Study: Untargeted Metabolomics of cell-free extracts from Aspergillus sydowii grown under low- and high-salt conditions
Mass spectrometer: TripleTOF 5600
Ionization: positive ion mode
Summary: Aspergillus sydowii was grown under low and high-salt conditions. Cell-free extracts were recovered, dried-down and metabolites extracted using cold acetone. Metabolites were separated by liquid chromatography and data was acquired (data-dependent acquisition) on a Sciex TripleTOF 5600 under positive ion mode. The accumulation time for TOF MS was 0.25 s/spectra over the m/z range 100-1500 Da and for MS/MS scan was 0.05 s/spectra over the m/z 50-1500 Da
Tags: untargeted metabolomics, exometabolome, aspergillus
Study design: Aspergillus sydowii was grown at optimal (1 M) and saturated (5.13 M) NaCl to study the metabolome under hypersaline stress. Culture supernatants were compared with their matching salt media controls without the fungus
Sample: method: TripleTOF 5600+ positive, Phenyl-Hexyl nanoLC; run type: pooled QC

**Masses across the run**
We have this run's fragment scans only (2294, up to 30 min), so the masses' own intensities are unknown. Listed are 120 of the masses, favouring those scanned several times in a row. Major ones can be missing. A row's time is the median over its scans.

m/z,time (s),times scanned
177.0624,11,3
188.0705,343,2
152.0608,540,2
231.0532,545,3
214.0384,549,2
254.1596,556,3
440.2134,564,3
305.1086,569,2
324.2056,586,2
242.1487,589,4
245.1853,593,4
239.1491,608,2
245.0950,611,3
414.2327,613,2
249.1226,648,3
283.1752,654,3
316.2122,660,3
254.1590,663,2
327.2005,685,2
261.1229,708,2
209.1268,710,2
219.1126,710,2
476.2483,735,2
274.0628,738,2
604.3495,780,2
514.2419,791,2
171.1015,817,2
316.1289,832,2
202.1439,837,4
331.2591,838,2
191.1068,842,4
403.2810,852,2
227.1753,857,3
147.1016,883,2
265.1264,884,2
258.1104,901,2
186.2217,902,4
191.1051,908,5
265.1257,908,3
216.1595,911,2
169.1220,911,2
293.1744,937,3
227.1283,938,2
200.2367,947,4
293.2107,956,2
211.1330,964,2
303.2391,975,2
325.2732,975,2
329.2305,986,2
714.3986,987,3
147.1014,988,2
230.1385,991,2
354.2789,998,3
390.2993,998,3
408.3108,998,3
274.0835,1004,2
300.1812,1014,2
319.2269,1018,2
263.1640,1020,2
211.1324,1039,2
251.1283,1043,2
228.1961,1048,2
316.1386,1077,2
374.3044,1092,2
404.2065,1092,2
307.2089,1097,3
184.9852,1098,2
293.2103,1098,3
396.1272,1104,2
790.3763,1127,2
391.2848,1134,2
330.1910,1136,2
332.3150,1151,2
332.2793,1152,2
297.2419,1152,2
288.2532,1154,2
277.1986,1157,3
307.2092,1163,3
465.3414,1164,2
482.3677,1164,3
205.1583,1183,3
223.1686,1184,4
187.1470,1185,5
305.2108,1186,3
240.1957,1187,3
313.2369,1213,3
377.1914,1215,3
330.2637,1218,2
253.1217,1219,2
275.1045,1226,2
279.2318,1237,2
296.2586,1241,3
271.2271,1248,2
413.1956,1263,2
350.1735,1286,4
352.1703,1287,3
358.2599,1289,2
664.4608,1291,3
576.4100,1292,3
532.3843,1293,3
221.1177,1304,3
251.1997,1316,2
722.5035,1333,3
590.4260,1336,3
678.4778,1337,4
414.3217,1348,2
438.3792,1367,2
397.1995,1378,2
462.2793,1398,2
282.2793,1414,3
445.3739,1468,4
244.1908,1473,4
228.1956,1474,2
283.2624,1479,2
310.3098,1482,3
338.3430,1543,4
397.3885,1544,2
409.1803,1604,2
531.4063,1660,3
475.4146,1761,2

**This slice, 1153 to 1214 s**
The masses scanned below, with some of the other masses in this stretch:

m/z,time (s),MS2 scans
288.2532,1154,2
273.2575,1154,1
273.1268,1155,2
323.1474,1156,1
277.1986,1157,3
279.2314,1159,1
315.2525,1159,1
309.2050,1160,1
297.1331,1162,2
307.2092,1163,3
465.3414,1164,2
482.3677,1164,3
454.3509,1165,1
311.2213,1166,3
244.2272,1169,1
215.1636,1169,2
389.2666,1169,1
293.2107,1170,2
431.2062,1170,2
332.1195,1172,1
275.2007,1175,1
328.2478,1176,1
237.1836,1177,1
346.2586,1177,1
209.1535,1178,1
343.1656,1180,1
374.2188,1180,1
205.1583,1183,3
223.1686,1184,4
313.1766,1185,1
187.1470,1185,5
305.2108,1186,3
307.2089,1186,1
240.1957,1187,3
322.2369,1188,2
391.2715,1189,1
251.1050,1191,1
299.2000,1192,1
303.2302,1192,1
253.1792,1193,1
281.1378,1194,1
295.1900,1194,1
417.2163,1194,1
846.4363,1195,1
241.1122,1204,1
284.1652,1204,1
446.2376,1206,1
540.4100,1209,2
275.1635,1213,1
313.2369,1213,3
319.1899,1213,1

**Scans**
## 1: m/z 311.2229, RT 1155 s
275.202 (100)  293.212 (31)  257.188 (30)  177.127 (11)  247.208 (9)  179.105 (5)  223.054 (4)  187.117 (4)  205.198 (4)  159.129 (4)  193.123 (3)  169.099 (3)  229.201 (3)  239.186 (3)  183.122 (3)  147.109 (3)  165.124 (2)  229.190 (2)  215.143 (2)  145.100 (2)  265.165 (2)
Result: Likely formula C18H30O4 ([M+H]+, ion C18H31O4+). (p = 0.84).
Peaks: 177.127 C12H17O+ loss of C6H14O3 | 247.208 C17H27O+ loss of CH2O2 + H2O | 275.202 C18H27O2+ loss of 2 H2O | 293.212 C18H29O3+ loss of H2O

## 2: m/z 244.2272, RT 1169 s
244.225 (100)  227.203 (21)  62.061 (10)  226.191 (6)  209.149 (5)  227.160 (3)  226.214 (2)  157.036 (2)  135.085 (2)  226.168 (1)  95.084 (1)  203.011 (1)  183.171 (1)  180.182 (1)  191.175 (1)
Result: NAE 12:0, C14H29NO2, [M+H]+; N-acylethanolamine by its class-specific fragments.
Peaks: 227.203 C14H27O2+ loss of NH3 | 244.225 C14H30NO2+ precursor

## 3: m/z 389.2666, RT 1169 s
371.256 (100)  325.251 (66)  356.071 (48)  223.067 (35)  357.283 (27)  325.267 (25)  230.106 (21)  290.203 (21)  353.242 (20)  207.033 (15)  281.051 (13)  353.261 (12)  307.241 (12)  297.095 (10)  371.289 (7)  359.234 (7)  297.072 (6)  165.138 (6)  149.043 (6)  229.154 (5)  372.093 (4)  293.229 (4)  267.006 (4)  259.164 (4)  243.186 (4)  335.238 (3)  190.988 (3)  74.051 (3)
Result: Ion formula probably C24H37O4+.

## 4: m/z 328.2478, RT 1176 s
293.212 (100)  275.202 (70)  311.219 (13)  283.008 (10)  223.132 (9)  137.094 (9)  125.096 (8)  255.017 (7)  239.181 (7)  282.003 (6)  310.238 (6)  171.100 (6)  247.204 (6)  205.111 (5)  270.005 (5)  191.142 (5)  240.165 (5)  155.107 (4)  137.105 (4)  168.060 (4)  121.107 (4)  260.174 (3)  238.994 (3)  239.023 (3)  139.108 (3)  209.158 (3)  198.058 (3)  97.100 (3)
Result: Ion formula C18H34NO4+; adduct and structure open. (p = 0.99).
Peaks: 125.096 C8H13O+ | 155.107 C9H15O2+ loss of C9H19NO2 | 239.181 C18H23+ | 247.204 C17H27O+ | 275.202 C18H27O2+ loss of 2 H2O + NH3 | 293.212 C18H29O3+ loss of H2O + NH3 | 310.238 C18H32NO3+ loss of H2O

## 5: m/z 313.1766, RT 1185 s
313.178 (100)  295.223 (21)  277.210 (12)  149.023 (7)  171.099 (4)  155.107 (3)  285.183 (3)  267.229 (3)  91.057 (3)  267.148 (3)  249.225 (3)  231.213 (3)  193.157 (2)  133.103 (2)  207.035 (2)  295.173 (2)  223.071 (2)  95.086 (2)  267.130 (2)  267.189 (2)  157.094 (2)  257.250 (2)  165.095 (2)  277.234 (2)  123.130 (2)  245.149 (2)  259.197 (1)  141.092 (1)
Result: Ion formula C18H26NaO3+; adduct and structure open. Another ion of the same compound would help confirm this.

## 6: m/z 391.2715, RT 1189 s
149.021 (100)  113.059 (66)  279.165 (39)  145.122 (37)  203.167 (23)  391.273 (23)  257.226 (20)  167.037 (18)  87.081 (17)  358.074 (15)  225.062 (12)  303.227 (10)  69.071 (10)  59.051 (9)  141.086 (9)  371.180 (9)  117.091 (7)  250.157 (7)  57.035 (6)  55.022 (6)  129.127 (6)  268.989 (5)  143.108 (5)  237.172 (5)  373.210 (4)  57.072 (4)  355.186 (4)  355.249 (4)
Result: By mass alone: 143.108 C8H15O2+, 69.071 C5H9+, 57.035 C3H5O+.

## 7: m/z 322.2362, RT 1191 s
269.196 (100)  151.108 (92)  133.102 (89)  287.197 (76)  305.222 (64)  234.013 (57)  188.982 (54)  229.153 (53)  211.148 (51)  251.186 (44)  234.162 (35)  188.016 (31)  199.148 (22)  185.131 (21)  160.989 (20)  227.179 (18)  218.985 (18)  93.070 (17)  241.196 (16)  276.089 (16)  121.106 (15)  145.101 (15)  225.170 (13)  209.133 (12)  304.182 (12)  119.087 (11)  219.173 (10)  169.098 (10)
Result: Ion formula probably C19H32NO3+.

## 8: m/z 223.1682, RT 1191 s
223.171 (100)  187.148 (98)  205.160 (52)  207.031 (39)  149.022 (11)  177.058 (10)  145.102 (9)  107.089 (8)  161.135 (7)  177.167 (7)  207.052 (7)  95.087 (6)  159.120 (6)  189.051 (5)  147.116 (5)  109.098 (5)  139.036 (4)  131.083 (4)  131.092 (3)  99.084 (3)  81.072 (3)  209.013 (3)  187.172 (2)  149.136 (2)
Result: Likely formula C14H22O2 ([M+H]+, ion C14H23O2+). (p = 0.84).
Peaks: 145.102 C11H13+ | 147.116 C11H15+ loss of C3H8O2 | 187.148 C14H19+ loss of 2 H2O | 205.160 C14H21O+ loss of H2O | 223.171 C14H23O2+ precursor

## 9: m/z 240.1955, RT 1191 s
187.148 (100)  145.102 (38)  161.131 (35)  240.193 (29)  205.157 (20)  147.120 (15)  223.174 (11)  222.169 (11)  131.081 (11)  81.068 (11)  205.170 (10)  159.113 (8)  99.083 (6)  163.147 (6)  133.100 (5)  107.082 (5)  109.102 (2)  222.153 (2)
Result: Comes out with scan 8, and together they fit one molecule, C14H22O2, as [M+H]+ there and [M+NH4]+ here. That would make the ion C14H26NO2+.
Peaks: 145.102 C11H13+ | 187.148 C14H19+ loss of 2 H2O + NH3

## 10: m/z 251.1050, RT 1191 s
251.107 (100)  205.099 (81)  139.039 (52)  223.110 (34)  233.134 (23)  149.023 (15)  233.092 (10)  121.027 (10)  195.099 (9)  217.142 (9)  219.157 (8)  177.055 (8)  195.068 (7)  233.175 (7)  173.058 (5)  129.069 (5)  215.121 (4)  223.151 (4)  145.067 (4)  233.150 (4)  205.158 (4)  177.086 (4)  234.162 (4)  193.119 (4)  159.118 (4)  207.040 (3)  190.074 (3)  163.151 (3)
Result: Precursor loses CO to 223.110, CH2O2 to 205.099. Ranked ion formulas (unconfirmed): C10H20O5P+, score 0.24.

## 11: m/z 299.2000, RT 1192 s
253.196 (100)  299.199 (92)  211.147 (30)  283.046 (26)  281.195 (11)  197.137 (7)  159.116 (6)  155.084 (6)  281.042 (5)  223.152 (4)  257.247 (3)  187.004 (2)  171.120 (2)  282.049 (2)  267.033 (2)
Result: Ion formula C20H27O2+; adduct and structure open. A better scan would help confirm this. (p = 0.98).
Peaks: 253.196 C19H25+ loss of CH2O2 | 299.199 C20H27O2+ precursor

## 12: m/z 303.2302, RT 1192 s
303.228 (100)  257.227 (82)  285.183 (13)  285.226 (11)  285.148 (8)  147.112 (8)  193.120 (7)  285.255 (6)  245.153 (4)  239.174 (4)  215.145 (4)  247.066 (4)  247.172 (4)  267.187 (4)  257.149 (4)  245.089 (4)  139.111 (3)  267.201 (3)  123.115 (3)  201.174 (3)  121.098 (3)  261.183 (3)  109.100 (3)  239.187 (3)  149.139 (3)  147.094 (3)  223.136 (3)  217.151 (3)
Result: Precursor loses CH2O2 to 257.227. Ranked ion formulas (unconfirmed): C20H31O2+, score 0.40.

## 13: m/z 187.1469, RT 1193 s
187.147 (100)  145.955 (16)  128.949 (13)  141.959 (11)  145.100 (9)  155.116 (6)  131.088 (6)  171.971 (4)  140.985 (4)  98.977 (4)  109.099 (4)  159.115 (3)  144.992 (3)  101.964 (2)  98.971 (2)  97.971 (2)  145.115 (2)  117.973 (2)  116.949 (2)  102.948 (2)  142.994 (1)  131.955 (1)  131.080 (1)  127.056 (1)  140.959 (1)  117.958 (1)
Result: Ion formula C14H19+; adduct and structure open. Possibly formed in the source.

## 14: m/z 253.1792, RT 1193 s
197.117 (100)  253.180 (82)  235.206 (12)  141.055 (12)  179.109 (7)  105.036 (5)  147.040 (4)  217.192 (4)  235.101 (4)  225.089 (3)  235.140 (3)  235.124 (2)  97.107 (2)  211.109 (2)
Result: Ion formula probably C15H25O3+. This spectrum alone may not be enough to confirm it. (p = 0.72).
Peaks: 141.055 C7H9O3+ loss of C8H16 | 197.117 C11H17O3+ loss of C4H8 | 253.180 C15H25O3+ precursor

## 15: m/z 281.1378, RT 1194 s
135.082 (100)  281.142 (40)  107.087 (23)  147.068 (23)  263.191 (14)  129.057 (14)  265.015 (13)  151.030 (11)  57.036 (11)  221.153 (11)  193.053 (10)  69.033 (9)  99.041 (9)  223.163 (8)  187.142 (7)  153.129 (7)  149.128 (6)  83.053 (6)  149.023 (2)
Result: Ion formula C15H21O5+; adduct and structure open. A better scan would help confirm this. Much of the strong signal is not assigned to this ion.

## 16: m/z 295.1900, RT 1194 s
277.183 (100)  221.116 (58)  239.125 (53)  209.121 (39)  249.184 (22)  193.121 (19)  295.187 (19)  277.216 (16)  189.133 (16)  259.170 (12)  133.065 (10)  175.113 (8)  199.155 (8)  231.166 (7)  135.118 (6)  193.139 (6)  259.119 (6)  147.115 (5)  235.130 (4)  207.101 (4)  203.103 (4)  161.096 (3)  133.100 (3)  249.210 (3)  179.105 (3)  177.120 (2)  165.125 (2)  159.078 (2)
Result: Ion formula probably C17H27O4+. A better scan would help confirm this.

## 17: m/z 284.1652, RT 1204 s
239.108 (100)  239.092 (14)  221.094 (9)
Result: Ion formula C18H22NO2+; adduct and structure open. (p = 0.97).
Peaks: 239.108 C16H15O2+ loss of C2H7N

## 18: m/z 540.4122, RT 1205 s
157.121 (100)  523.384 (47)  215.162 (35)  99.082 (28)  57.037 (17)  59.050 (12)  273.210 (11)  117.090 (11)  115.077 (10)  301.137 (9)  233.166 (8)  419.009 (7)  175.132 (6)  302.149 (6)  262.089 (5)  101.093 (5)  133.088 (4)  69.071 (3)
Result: Likely formula C27H54O9 ([M+NH4]+, ion C27H58NO9+). (p = 0.97). Likely class: Organooxygen compounds.
Peaks: 59.050 C3H7O+ | 99.082 C6H11O+ | 157.121 C9H17O2+ | 175.132 C9H19O3+ | 273.210 C18H27NO+• | 523.384 C27H55O9+ loss of NH3
Structure candidates for C27H54O9 [M+NH4]+, most likely first: C=CCOCC(C)OCC(C)OCC(C)OCC(C)OCC(C)OCC(C)OCC(C)OCC(C)O (in silico) (0.14) | C=CCOC(C)COC(C)COC(C)COC(C)COC(C)COC(C)COC(C)COC(C)CO (in silico) (0.09) | something else (0.77)

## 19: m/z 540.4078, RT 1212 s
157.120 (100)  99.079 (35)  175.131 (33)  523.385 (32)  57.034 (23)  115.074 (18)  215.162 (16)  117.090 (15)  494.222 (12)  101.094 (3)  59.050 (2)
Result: Precursor loses NH3 to 523.385. By mass alone: 57.034 C3H5O+.

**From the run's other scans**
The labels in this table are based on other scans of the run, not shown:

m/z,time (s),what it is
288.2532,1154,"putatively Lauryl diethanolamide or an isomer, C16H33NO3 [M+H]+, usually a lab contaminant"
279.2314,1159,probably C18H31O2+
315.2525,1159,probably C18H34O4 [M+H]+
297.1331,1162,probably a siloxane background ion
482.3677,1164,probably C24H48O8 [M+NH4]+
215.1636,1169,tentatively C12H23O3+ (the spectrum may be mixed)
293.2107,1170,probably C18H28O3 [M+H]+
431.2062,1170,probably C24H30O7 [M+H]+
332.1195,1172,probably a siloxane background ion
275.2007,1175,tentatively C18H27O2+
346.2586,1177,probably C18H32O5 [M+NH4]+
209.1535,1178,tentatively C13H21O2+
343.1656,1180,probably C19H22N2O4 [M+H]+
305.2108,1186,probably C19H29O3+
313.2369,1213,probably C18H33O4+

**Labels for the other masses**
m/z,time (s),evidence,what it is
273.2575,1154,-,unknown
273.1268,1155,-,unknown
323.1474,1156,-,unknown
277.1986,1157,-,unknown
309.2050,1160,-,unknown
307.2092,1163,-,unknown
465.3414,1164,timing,probably [M+H]+ of the molecule that gives 482.3677 (C24H48O8)
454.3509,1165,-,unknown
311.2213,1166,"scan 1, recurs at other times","probably C18H30O4 [M+H]+ (perhaps background, or a peak's tail)"
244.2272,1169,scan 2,"NAE 12:0, C14H29NO2 [M+H]+"
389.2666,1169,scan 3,tentatively C24H37O4+
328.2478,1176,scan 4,C18H34NO4+
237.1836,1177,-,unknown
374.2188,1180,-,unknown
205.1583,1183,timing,probably [M+H-H2O]+ of the molecule that gives 223.1686 (C14H22O2)
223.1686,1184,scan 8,probably C14H22O2 [M+H]+
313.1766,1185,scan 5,probably C18H26NaO3+
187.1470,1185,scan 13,probably C14H19+
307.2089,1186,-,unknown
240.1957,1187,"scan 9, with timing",probably [M+NH4]+ of the molecule that gives 223.1686 (C14H22O2)
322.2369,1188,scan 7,tentatively C19H32NO3+
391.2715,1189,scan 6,unknown
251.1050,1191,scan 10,unknown
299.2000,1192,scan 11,probably C20H27O2+
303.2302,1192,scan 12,unknown
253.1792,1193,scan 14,tentatively C15H25O3+
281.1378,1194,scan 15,probably C15H21O5+ (the spectrum may be mixed)
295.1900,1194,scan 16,tentatively C17H27O4+
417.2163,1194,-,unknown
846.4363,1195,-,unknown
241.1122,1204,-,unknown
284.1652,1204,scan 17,C18H22NO2+
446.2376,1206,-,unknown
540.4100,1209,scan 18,probably C27H54O9 [M+NH4]+
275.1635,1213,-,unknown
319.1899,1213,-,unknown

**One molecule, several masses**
- At 1164 s, 2 masses probably come from one molecule, C24H48O8: 482.3677 [M+NH4]+ and 465.3414 [M+H]+.
- At 1184 s, 3 masses probably come from one molecule, C14H22O2: 223.1686 [M+H]+, 240.1957 [M+NH4]+ and 205.1583 [M+H-H2O]+.